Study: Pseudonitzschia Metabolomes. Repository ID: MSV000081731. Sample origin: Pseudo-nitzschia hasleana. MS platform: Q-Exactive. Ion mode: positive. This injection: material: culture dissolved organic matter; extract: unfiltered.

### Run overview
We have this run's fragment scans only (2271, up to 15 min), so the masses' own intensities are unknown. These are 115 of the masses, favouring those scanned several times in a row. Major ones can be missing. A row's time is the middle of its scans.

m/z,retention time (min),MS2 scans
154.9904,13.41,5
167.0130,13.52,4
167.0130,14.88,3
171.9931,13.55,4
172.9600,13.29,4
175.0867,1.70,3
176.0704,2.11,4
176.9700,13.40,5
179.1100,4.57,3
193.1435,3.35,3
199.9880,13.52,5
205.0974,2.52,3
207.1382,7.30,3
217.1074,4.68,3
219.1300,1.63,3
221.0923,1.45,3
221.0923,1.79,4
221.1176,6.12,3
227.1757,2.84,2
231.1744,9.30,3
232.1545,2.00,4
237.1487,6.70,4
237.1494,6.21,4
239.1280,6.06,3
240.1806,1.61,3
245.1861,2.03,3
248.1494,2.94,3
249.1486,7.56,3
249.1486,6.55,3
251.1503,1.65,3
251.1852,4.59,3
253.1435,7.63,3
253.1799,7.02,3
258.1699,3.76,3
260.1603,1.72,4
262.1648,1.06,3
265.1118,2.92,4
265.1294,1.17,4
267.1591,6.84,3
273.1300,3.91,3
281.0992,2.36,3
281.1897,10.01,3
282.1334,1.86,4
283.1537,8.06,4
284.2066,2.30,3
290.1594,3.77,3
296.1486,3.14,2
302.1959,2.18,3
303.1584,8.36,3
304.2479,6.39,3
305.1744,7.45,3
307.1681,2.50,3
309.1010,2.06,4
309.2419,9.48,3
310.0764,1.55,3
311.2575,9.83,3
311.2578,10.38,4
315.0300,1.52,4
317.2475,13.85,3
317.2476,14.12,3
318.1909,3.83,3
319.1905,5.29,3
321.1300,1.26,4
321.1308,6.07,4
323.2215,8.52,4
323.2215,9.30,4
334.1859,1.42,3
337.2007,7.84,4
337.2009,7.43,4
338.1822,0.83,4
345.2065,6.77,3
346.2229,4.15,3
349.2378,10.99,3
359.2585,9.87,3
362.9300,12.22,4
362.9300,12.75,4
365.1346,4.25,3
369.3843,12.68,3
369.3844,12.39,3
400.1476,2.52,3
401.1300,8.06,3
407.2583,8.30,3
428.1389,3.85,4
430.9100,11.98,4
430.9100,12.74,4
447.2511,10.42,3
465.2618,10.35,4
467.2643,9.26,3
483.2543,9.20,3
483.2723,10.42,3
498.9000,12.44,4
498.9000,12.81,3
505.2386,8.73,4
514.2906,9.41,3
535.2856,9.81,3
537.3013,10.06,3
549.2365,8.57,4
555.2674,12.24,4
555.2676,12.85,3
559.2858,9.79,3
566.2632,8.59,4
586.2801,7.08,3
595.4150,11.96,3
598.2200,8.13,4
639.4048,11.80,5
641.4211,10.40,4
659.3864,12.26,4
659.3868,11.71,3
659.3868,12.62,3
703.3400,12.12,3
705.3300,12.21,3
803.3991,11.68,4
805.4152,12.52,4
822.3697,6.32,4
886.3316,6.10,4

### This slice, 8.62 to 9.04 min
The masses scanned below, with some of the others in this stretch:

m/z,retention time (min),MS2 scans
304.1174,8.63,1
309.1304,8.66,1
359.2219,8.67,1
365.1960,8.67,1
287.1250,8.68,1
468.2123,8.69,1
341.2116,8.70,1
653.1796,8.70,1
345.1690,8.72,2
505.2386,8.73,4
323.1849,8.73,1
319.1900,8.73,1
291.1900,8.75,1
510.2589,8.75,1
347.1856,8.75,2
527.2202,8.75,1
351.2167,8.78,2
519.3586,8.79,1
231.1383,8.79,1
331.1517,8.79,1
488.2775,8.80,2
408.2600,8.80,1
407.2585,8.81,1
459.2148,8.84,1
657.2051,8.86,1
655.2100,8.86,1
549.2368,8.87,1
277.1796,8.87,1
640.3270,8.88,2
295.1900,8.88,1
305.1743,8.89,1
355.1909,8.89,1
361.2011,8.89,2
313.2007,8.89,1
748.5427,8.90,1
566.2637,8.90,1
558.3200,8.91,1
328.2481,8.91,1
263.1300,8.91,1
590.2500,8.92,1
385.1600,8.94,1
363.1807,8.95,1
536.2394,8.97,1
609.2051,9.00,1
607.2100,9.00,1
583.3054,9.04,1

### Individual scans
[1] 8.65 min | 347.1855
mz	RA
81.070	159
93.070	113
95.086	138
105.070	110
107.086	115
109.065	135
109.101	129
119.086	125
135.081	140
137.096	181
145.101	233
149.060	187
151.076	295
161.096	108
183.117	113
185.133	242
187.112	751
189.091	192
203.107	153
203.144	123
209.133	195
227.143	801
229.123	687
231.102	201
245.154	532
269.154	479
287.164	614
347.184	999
Composition C20H27O5+; not identified further. Estimated probability 0.99.
Peak assignments:
- 81.070: C6H9+
- 93.070: C7H9+
- 95.086: C7H11+
- 105.070: C8H9+
- 107.086: C8H11+
- 109.065: C7H9O+
- 109.101: C8H13+
- 119.086: C9H11+
- 135.081: C9H11O+
- 137.096: C9H13O+
- 145.101: C11H13+
- 149.060: C9H9O2+ (C11H18O3 lost)
- 151.076: C9H11O2+ (C11H16O3 lost)
- 161.096: C11H13O+ (C9H14O4 lost)
- 183.117: C14H15+ (C6H12O5 lost)
- 185.133: C14H17+ (C6H10O5 lost)
- 187.112: C13H15O+ (C7H12O4 lost)
- 189.091: C12H13O2+ (C8H14O3 lost)
- 203.107: C13H15O2+ (C7H12O3 lost)
- 203.144: C14H19O+ (C6H8O4 lost)
- 209.133: C16H17+ (C4H10O5 lost)
- 227.143: C16H19O+ (C4H8O4 lost)
- 229.123: C15H17O2+ (C5H10O3 lost)
- 231.102: C14H15O3+ (C6H12O2 lost)
- 245.154: C16H21O2+ (C4H6O3 lost)
- 269.154: C18H21O2+ (C2H6O3 lost)
- 287.164: C18H23O3+ (C2H4O2 lost)
- 347.184: precursor

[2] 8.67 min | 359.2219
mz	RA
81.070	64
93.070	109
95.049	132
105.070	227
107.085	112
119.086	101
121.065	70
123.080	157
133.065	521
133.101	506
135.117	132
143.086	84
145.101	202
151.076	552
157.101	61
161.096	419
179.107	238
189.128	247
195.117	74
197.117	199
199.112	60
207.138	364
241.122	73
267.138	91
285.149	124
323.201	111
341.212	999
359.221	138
Composition C22H31O4+; not identified further. Estimated probability 1.00.
Peak assignments:
- 81.070: C6H9+
- 93.070: C7H9+
- 95.049: C6H7O+
- 105.070: C8H9+
- 107.085: C8H11+
- 119.086: C9H11+
- 121.065: C8H9O+
- 123.080: C8H11O+
- 133.065: C9H9O+
- 133.101: C10H13+
- 135.117: C10H15+
- 143.086: C11H11+
- 145.101: C11H13+
- 151.076: C9H11O2+
- 157.101: C12H13+
- 161.096: C11H13O+ (C11H18O3 lost)
- 179.107: C11H15O2+ (C11H16O2 lost)
- 189.128: C13H17O+ (C9H14O3 lost)
- 195.117: C15H15+ (C7H16O4 lost)
- 197.117: C11H17O3+ (C11H14O lost)
- 199.112: C14H15O+ (C8H16O3 lost)
- 207.138: C13H19O2+ (C9H12O2 lost)
- 241.122: C16H17O2+ (C6H14O2 lost)
- 285.149: C18H21O3+ (C4H10O lost)
- 323.201: C22H27O2+ (2 H2O lost)
- 341.212: C22H29O3+ (H2O lost)
- 359.221: precursor

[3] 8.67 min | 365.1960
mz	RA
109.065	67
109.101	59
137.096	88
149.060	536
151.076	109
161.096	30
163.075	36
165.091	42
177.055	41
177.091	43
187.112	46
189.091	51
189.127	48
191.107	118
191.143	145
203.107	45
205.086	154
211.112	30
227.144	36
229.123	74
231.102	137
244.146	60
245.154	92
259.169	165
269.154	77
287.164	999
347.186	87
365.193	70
C20H29O6+; most likely C20H28O6 as [M+H]+. No structure assigned. Estimated probability 0.94.
Ranked candidates for C20H28O6 [M+H]+:
- CC(=O)OC1CCC(C)(C)C2(O)C(O)C3C(=O)C4=C(CC3CC12)OCC4, p=0.10
- COC(=O)C1(C)CCCC2(C)C1CCC1(O)OC12CCC1=CCOC1=O, p=0.04
- something else, p=0.86
Peak assignments:
- 109.065: C7H9O+
- 109.101: C8H13+
- 137.096: C9H13O+
- 149.060: C9H9O2+
- 151.076: C9H11O2+
- 165.091: C10H13O2+
- 177.055: C10H9O3+ (C10H20O3 lost)
- 177.091: C11H13O2+ (C9H16O4 lost)
- 187.112: C13H15O+ (C7H14O5 lost)
- 189.091: C12H13O2+ (C8H16O4 lost)
- 189.127: C13H17O+ (C7H12O5 lost)
- 191.107: C12H15O2+ (C8H14O4 lost)
- 191.143: C13H19O+ (C7H10O5 lost)
- 203.107: C13H15O2+ (C7H14O4 lost)
- 205.086: C12H13O3+ (C8H16O3 lost)
- 229.123: C15H17O2+ (C5H12O4 lost)
- 231.102: C14H15O3+ (C6H14O3 lost)
- 245.154: C16H21O2+ (C4H8O4 lost)
- 259.169: C17H23O2+ (C3H6O4 lost)
- 269.154: C18H21O2+
- 287.164: C18H23O3+ (C2H6O3 lost)
- 347.186: C20H27O5+ (H2O lost)
- 365.193: precursor

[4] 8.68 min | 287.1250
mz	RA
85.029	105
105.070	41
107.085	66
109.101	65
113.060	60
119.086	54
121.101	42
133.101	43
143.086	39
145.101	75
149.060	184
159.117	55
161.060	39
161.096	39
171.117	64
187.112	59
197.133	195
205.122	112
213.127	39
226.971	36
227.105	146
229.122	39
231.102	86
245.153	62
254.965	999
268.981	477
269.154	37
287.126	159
Tentative composition C15H20NaO4+. This ion alone may not settle the call. Much of the strong signal is not assigned to this ion.

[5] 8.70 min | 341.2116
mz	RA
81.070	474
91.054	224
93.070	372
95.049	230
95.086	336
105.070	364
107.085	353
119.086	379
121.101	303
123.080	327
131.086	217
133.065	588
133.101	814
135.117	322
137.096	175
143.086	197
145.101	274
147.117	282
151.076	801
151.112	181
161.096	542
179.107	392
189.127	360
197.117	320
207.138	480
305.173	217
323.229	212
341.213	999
Composition C22H29O3+; not identified further. Estimated probability 0.96.
Peak assignments:
- 81.070: C6H9+
- 91.054: C7H7+
- 93.070: C7H9+
- 95.049: C6H7O+
- 95.086: C7H11+
- 105.070: C8H9+
- 107.085: C8H11+
- 119.086: C9H11+
- 121.101: C9H13+
- 123.080: C8H11O+
- 131.086: C10H11+
- 133.065: C9H9O+
- 133.101: C10H13+
- 135.117: C10H15+
- 137.096: C9H13O+
- 143.086: C11H11+ (C11H18O3 lost)
- 145.101: C11H13+ (C11H16O3 lost)
- 147.117: C11H15+ (C11H14O3 lost)
- 151.076: C9H11O2+ (C13H18O lost)
- 151.112: C10H15O+ (C12H14O2 lost)
- 161.096: C11H13O+ (C11H16O2 lost)
- 179.107: C11H15O2+ (C11H14O lost)
- 189.127: C13H17O+ (C9H12O2 lost)
- 197.117: C11H17O3+ (C11H12 lost)
- 207.138: C13H19O2+ (C9H10O lost)
- 341.213: precursor

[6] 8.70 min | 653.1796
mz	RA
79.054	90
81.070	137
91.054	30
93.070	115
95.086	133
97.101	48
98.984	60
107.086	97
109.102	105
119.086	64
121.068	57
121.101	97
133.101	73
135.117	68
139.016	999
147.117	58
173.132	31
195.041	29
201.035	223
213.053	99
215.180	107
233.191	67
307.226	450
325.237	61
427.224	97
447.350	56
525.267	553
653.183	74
By mass alone: 147.117 C11H15+, 135.117 C10H15+, 133.101 C10H13+, 121.101 C9H13+, 119.086 C9H11+, 109.102 C8H13+, 107.086 C8H11+, 95.086 C7H11+, 93.070 C7H9+, 81.070 C6H9+, 79.054 C6H7+.

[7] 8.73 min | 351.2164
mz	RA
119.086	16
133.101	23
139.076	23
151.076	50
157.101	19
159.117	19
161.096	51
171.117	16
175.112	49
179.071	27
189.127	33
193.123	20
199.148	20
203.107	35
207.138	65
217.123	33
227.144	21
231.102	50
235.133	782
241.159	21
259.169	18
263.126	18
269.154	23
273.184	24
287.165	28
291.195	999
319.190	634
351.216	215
Composition C20H31O5+; not identified further. Estimated probability 1.00.
Peak assignments:
- 151.076: C9H11O2+
- 161.096: C11H13O+ (C9H18O4 lost)
- 175.112: C12H15O+ (C8H16O4 lost)
- 207.138: C13H19O2+ (C7H12O3 lost)
- 235.133: C14H19O3+ (C6H12O2 lost)
- 291.195: C18H27O3+ (C2H4O2 lost)
- 319.190: C19H27O4+ (CH4O lost)
- 351.216: precursor

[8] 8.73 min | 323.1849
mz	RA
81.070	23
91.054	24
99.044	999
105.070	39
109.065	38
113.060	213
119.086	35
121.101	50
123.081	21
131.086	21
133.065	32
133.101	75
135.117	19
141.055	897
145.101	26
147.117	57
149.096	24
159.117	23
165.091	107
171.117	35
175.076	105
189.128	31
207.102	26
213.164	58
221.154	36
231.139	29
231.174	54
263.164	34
Tentative composition C18H27O5+. Estimated probability 0.79.
Peak assignments:
- 99.044: C5H7O2+
- 113.060: C6H9O2+
- 121.101: C9H13+
- 133.101: C10H13+ (C8H14O5 lost)
- 141.055: C7H9O3+ (C11H18O2 lost)
- 147.117: C11H15+ (C7H12O5 lost)
- 165.091: C10H13O2+ (C8H14O3 lost)
- 175.076: C11H11O2+ (C7H16O3 lost)
- 213.164: C16H21+ (C2H6O5 lost)
- 231.174: C16H23O+ (C2H4O4 lost)

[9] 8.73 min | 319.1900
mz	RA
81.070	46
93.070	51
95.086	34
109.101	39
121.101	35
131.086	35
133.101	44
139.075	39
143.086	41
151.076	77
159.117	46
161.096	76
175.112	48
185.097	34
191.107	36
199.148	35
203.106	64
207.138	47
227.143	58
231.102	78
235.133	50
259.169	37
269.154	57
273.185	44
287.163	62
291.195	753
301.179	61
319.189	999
Composition C19H27O4+; not identified further. Estimated probability 0.97.
Peak assignments:
- 81.070: C6H9+
- 93.070: C7H9+
- 95.086: C7H11+
- 109.101: C8H13+
- 121.101: C9H13+ (C10H14O4 lost)
- 131.086: C10H11+ (C9H16O4 lost)
- 133.101: C10H13+ (C9H14O4 lost)
- 139.075: C8H11O2+ (C11H16O2 lost)
- 143.086: C11H11+ (C8H16O4 lost)
- 151.076: C9H11O2+ (C10H16O2 lost)
- 159.117: C12H15+ (C7H12O4 lost)
- 161.096: C11H13O+ (C8H14O3 lost)
- 175.112: C12H15O+ (C7H12O3 lost)
- 185.097: C13H13O+ (C6H14O3 lost)
- 191.107: C12H15O2+ (C7H12O2 lost)
- 199.148: C15H19+ (C4H8O4 lost)
- 203.106: C13H15O2+ (C6H12O2 lost)
- 207.138: C13H19O2+ (C6H8O2 lost)
- 227.143: C16H19O+ (C3H8O3 lost)
- 231.102: C14H15O3+ (C5H12O lost)
- 235.133: C14H19O3+ (C5H8O lost)
- 259.169: C17H23O2+ (C2H4O2 lost)
- 269.154: C18H21O2+
- 273.185: C18H25O2+ (CH2O2 lost)
- 291.195: C18H27O3+ (CO lost)
- 319.189: precursor

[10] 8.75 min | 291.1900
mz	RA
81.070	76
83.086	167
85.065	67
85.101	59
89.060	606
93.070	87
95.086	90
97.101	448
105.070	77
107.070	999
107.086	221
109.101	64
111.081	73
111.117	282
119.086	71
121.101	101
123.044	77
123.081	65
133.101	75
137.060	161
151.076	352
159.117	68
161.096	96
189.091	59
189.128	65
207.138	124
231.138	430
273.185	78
By mass alone: 159.117 C12H15+, 133.101 C10H13+, 121.101 C9H13+, 119.086 C9H11+, 111.117 C8H15+, 111.081 C7H11O+, 109.101 C8H13+, 107.086 C8H11+, 107.070 C4H11O3+, 105.070 C8H9+, 97.101 C7H13+, 95.086 C7H11+, 93.070 C7H9+, 89.060 C4H9O2+, 85.101 C6H13+, 85.065 C5H9O+, 83.086 C6H11+, 81.070 C6H9+.

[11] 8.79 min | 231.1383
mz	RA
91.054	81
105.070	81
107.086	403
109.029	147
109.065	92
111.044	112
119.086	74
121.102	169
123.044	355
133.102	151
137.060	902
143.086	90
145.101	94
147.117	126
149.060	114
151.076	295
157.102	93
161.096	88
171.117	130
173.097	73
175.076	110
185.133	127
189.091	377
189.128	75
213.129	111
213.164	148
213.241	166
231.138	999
Composition C15H19O2+; not identified further. Estimated probability 1.00.
Peak assignments:
- 91.054: C7H7+ (C8H12O2 lost)
- 105.070: C8H9+ (C7H10O2 lost)
- 107.086: C8H11+ (C7H8O2 lost)
- 109.029: C6H5O2+ (C9H14 lost)
- 109.065: C7H9O+ (C8H10O lost)
- 111.044: C6H7O2+ (C9H12 lost)
- 119.086: C9H11+ (C6H8O2 lost)
- 121.102: C9H13+ (C6H6O2 lost)
- 123.044: C7H7O2+ (C8H12 lost)
- 133.102: C10H13+ (C5H6O2 lost)
- 137.060: C8H9O2+ (C7H10 lost)
- 143.086: C11H11+ (C4H8O2 lost)
- 145.101: C11H13+ (C4H6O2 lost)
- 147.117: C11H15+ (C4H4O2 lost)
- 149.060: C9H9O2+ (C6H10 lost)
- 151.076: C9H11O2+ (C6H8 lost)
- 157.102: C12H13+ (C3H6O2 lost)
- 161.096: C11H13O+ (C4H6O lost)
- 171.117: C13H15+ (C2H4O2 lost)
- 173.097: C12H13O+ (C3H6O lost)
- 175.076: C11H11O2+ (C4H8 lost)
- 185.133: C14H17+ (CH2O2 lost)
- 189.091: C12H13O2+ (C3H6 lost)
- 189.128: C13H17O+ (C2H2O lost)
- 231.138: precursor

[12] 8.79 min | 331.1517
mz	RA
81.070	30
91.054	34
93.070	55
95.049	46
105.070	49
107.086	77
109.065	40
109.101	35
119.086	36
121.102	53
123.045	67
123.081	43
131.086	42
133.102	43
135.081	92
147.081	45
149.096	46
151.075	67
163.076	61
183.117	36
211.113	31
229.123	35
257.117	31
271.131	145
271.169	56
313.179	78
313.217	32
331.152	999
C17H24NaO5+; most likely C17H24O5 as [M+Na]+. No structure assigned. Estimated probability 0.96.
Peak assignments:
- 81.070: C6H9+
- 91.054: C7H7+
- 93.070: C7H9+
- 95.049: C6H7O+
- 105.070: C8H9+
- 107.086: C8H11+
- 109.065: C7H9O+
- 109.101: C8H13+
- 119.086: C9H11+
- 121.102: C9H13+
- 123.045: C7H7O2+
- 123.081: C8H11O+
- 131.086: C10H11+
- 133.102: C10H13+ (C7H11NaO5 lost)
- 135.081: C9H11O+ (C8H13NaO4 lost)
- 147.081: C10H11O+ (C7H13NaO4 lost)
- 149.096: C10H13O+ (C7H11NaO4 lost)
- 151.075: C9H11O2+ (C8H13NaO3 lost)
- 163.076: C10H11O2+ (C7H13NaO3 lost)
- 183.117: C14H15+
- 211.113: C15H15O+
- 229.123: C15H17O2+
- 257.117: C16H17O3+
- 271.131: C15H20NaO3+ (C2H4O2 lost)
- 331.152: precursor

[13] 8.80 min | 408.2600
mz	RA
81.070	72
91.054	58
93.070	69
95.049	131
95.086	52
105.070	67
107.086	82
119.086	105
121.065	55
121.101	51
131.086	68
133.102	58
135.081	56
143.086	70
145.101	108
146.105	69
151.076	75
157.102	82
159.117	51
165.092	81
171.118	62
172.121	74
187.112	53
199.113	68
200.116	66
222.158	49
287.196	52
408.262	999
By mass alone: 171.118 C13H15+, 165.092 C10H13O2+, 159.117 C12H15+, 157.102 C12H13+, 151.076 C9H11O2+, 145.101 C11H13+, 143.086 C11H11+, 135.081 C9H11O+, 133.102 C10H13+, 131.086 C10H11+, 121.101 C9H13+, 121.065 C8H9O+, 119.086 C9H11+, 107.086 C8H11+, 105.070 C8H9+, 95.086 C7H11+, 95.049 C6H7O+, 93.070 C7H9+, 91.054 C7H7+, 81.070 C6H9+. Candidate ion formulas, none certain: C19H38NO8+, score 0.50.

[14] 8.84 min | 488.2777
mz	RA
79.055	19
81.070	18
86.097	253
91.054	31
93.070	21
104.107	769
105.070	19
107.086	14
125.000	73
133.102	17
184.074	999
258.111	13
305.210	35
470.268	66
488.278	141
Lipid: LPC 16:4 (C24H42NO7P, [M+H]+).
Peak assignments:
- 86.097: C5H12N+
- 104.107: C5H14NO+
- 125.000: C2H6O4P+
- 184.074: C5H15NO4P+
- 470.268: C24H41NO6P+ (H2O lost)
- 488.278: precursor

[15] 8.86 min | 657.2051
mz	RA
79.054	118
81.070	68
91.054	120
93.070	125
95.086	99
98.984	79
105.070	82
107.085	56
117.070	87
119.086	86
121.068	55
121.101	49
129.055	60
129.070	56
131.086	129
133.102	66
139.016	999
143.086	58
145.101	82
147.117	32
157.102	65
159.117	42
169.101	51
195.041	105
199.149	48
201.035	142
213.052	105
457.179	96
By mass alone: 169.101 C13H13+, 157.102 C12H13+, 145.101 C11H13+, 143.086 C11H11+, 133.102 C10H13+, 131.086 C10H11+, 129.070 C10H9+, 129.055 C6H9O3+, 119.086 C9H11+, 117.070 C9H9+, 107.085 C8H11+, 105.070 C8H9+, 95.086 C7H11+, 93.070 C7H9+, 91.054 C7H7+, 81.070 C6H9+, 79.054 C6H7+.

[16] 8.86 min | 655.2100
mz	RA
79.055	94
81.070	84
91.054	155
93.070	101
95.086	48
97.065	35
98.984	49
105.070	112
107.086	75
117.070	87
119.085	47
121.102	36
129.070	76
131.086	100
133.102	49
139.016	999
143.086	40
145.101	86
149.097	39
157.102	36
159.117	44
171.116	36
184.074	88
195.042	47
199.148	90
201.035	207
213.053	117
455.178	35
By mass alone: 145.101 C11H13+, 131.086 C10H11+, 129.070 C10H9+, 117.070 C9H9+, 107.086 C8H11+, 105.070 C8H9+, 93.070 C7H9+, 91.054 C7H7+, 81.070 C6H9+, 79.055 C6H7+.

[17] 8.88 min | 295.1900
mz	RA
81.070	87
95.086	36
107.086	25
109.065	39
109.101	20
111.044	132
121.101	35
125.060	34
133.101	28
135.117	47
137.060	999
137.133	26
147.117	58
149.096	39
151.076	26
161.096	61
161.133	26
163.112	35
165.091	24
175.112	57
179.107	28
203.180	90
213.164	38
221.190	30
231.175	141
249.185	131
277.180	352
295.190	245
Composition C17H27O4+; not identified further. Estimated probability 0.99.
Peak assignments:
- 81.070: C6H9+
- 111.044: C6H7O2+ (C11H20O2 lost)
- 135.117: C10H15+ (C7H12O4 lost)
- 137.060: C8H9O2+ (C9H18O2 lost)
- 147.117: C11H15+ (C6H12O4 lost)
- 161.096: C11H13O+ (C6H14O3 lost)
- 175.112: C12H15O+ (C5H12O3 lost)
- 203.180: C15H23+ (C2H4O4 lost)
- 231.175: C16H23O+ (CH2O2 + H2O lost)
- 249.185: C16H25O2+ (CH2O2 lost)
- 277.180: C17H25O3+ (H2O lost)
- 295.190: precursor

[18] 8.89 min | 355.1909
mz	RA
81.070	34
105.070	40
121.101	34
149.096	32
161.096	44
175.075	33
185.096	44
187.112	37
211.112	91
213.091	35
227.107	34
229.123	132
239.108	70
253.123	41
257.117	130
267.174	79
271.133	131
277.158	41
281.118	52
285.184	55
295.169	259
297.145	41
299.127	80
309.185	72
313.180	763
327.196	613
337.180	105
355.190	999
Composition C22H27O4+; not identified further. Estimated probability 1.00.
Peak assignments:
- 81.070: C6H9+
- 105.070: C8H9+
- 121.101: C9H13+
- 149.096: C10H13O+
- 161.096: C11H13O+ (C11H14O3 lost)
- 175.075: C11H11O2+ (C11H16O2 lost)
- 185.096: C13H13O+ (C9H14O3 lost)
- 187.112: C13H15O+ (C9H12O3 lost)
- 211.112: C15H15O+ (C7H12O3 lost)
- 213.091: C14H13O2+ (C8H14O2 lost)
- 227.107: C15H15O2+ (C7H12O2 lost)
- 229.123: C15H17O2+ (C7H10O2 lost)
- 239.108: C16H15O2+ (C6H12O2 lost)
- 253.123: C17H17O2+ (C5H10O2 lost)
- 257.117: C16H17O3+ (C6H10O lost)
- 267.174: C19H23O+ (C3H4O3 lost)
- 271.133: C17H19O3+ (C5H8O lost)
- 277.158: C20H21O+ (C2H6O3 lost)
- 281.118: C18H17O3+ (C4H10O lost)
- 285.184: C19H25O2+ (C3H2O2 lost)
- 295.169: C20H23O2+ (C2H4O2 lost)
- 299.127: C18H19O4+ (C4H8 lost)
- 309.185: C21H25O2+ (CH2O2 lost)
- 313.180: C20H25O3+ (C2H2O lost)
- 327.196: C21H27O3+ (CO lost)
- 337.180: C22H25O3+ (H2O lost)
- 355.190: precursor

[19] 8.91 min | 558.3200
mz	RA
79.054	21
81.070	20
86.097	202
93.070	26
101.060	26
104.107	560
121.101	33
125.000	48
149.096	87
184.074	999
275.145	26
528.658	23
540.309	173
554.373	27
Tentatively the lipid LPC 20:5;O (C28H48NO8P, [M+H]+). Estimated probability 0.66.
Peak assignments:
- 86.097: C5H12N+
- 104.107: C5H14NO+
- 125.000: C2H6O4P+
- 149.096: C10H13O+
- 184.074: C5H15NO4P+
- 540.309: C28H47NO7P+ (H2O lost)

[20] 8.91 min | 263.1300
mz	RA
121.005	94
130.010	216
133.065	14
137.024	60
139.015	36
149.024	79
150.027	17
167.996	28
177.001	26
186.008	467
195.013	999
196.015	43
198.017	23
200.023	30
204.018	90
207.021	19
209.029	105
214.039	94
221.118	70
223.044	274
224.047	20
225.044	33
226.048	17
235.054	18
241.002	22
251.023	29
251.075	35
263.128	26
Likely calcium adduct ion: CaC12H24O2Na+. Estimated probability 0.57.

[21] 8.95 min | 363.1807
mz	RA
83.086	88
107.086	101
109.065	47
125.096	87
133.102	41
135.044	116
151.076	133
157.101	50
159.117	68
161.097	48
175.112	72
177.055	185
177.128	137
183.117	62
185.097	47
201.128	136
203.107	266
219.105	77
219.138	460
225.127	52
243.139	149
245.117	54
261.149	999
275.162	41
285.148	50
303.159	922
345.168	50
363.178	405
C20H27O6+; most likely C20H26O6 as [M+H]+. No structure assigned. Estimated probability 0.83.
Peak assignments:
- 83.086: C6H11+
- 107.086: C8H11+
- 109.065: C7H9O+
- 125.096: C8H13O+
- 133.102: C10H13+
- 135.044: C8H7O2+
- 151.076: C9H11O2+
- 157.101: C12H13+
- 159.117: C12H15+
- 161.097: C11H13O+
- 175.112: C12H15O+ (C8H12O5 lost)
- 177.055: C10H9O3+ (C10H18O3 lost)
- 177.128: C12H17O+ (C8H10O5 lost)
- 183.117: C14H15+ (C6H12O6 lost)
- 185.097: C13H13O+ (C7H14O5 lost)
- 201.128: C14H17O+ (C6H10O5 lost)
- 203.107: C13H15O2+ (C7H12O4 lost)
- 219.138: C14H19O2+ (C6H8O4 lost)
- 225.127: C16H17O+ (C4H10O5 lost)
- 243.139: C16H19O2+ (C4H8O4 lost)
- 245.117: C15H17O3+ (C5H10O3 lost)
- 261.149: C16H21O3+ (C4H6O3 lost)
- 285.148: C18H21O3+ (C2H6O3 lost)
- 303.159: C18H23O4+ (C2H4O2 lost)
- 363.178: precursor

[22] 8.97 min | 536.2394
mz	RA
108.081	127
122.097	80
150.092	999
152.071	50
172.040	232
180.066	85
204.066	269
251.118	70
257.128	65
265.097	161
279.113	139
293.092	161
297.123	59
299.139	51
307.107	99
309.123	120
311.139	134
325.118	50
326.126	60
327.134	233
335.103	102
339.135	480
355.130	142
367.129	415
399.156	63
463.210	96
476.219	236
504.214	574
C29H34N3O7+; most likely C29H33N3O7 as [M+H]+. No structure assigned. Estimated probability 0.97. Class: Tetrapyrroles and derivatives.
Peak assignments:
- 108.081: C7H10N+
- 122.097: C8H12N+
- 150.092: C9H12NO+
- 152.071: C8H10NO2+
- 172.040: C10H6NO2+
- 180.066: C9H10NO3+
- 204.066: C11H10NO3+
- 251.118: C16H15N2O+
- 257.128: C15H17N2O2+
- 265.097: C16H13N2O2+
- 279.113: C17H15N2O2+
- 293.092: C17H13N2O3+
- 297.123: C17H17N2O3+
- 299.139: C17H19N2O3+
- 307.107: C18H15N2O3+
- 309.123: C18H17N2O3+
- 311.139: C18H19N2O3+
- 325.118: C18H17N2O4+
- 327.134: C18H19N2O4+
- 335.103: C19H15N2O4+
- 339.135: C19H19N2O4+ (C10H15NO3 lost)
- 355.130: C19H19N2O5+ (C10H15NO2 lost)
- 367.129: C20H19N2O5+ (C9H15NO2 lost)
- 399.156: C21H23N2O6+ (C8H11NO lost)
- 476.219: C27H30N3O5+ (C2H4O2 lost)
- 504.214: C28H30N3O6+ (CH4O lost)

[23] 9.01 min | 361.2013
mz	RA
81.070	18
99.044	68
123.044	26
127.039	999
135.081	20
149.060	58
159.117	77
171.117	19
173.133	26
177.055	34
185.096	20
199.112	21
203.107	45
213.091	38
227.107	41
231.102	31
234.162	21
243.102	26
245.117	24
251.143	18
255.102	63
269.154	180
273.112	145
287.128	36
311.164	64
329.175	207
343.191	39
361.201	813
Composition C21H29O5+; not identified further. Estimated probability 0.98.
Peak assignments:
- 99.044: C5H7O2+
- 127.039: C6H7O3+
- 149.060: C9H9O2+
- 159.117: C12H15+
- 203.107: C13H15O2+ (C8H14O3 lost)
- 227.107: C15H15O2+ (C6H14O3 lost)
- 269.154: C18H21O2+ (C3H8O3 lost)
- 273.112: C16H17O4+ (C5H12O lost)
- 311.164: C20H23O3+
- 329.175: C20H25O4+ (CH4O lost)
- 361.201: precursor

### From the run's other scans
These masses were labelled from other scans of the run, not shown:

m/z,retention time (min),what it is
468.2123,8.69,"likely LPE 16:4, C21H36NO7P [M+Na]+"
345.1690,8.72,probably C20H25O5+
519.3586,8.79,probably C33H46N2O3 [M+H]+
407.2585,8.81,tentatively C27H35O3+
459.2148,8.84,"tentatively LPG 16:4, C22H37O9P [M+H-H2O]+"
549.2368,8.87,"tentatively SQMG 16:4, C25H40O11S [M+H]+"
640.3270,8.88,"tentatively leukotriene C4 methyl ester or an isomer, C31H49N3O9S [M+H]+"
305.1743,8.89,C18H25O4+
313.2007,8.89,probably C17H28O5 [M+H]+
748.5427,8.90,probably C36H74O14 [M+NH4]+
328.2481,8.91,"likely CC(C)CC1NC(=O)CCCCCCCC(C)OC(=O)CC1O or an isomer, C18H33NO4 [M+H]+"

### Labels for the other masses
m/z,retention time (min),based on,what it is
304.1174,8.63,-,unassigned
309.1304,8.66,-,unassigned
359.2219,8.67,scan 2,C22H31O4+
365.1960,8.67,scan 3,probably C20H28O6 [M+H]+
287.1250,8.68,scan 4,tentatively C15H20NaO4+ (the spectrum may be mixed)
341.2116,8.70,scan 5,C22H29O3+
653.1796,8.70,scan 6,unassigned
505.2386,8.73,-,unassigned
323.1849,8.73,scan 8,tentatively C18H27O5+
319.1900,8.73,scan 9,C19H27O4+
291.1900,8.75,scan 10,unassigned
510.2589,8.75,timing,probably [M+Na]+ of the molecule that gives 488.2775 (LPC 16:4)
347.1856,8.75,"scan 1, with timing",probably [M+H-H2O]+ of the molecule that gives 365.1960 (C20H28O6)
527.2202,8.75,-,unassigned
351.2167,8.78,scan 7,C20H31O5+
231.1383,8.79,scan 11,C15H19O2+
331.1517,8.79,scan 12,probably C17H24O5 [M+Na]+
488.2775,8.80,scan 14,"LPC 16:4, C24H42NO7P [M+H]+"
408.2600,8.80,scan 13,unassigned
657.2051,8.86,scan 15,unassigned
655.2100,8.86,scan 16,unassigned
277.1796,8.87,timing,probably [M+H-2H2O]+ of the molecule that gives 313.2007 (C17H28O5)
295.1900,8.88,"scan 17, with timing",probably [M+H-H2O]+ of the molecule that gives 313.2007 (C17H28O5)
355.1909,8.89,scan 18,C22H27O4+
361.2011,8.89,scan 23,C21H29O5+
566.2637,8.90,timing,probably [M+NH4]+ of the molecule that gives 549.2368 (tentatively SQMG 16:4)
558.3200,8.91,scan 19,"tentatively LPC 20:5;O, C28H48NO8P [M+H]+"
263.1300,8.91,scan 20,probably a calcium adduct ion
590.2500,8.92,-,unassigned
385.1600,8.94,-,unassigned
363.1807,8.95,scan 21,probably C20H26O6 [M+H]+
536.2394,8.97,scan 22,probably C29H33N3O7 [M+H]+
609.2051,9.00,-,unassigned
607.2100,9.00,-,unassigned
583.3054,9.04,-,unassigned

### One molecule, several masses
- At 8.67 min, 2 masses probably come from one molecule, C20H28O6: 365.1960 [M+H]+ and 347.1856 [M+H-H2O]+.
- At 8.80 min, 2 masses probably come from one molecule, LPC 16:4 (C24H42NO7P): 488.2775 [M+H]+ and 510.2589 [M+Na]+.
- At 8.87 min, 2 masses probably come from one molecule, tentatively SQMG 16:4 (C25H40O11S): 549.2368 [M+H]+ and 566.2637 [M+NH4]+.
- At 8.89 min, 3 masses probably come from one molecule, C17H28O5: 313.2007 [M+H]+, 295.1900 [M+H-H2O]+ and 277.1796 [M+H-2H2O]+.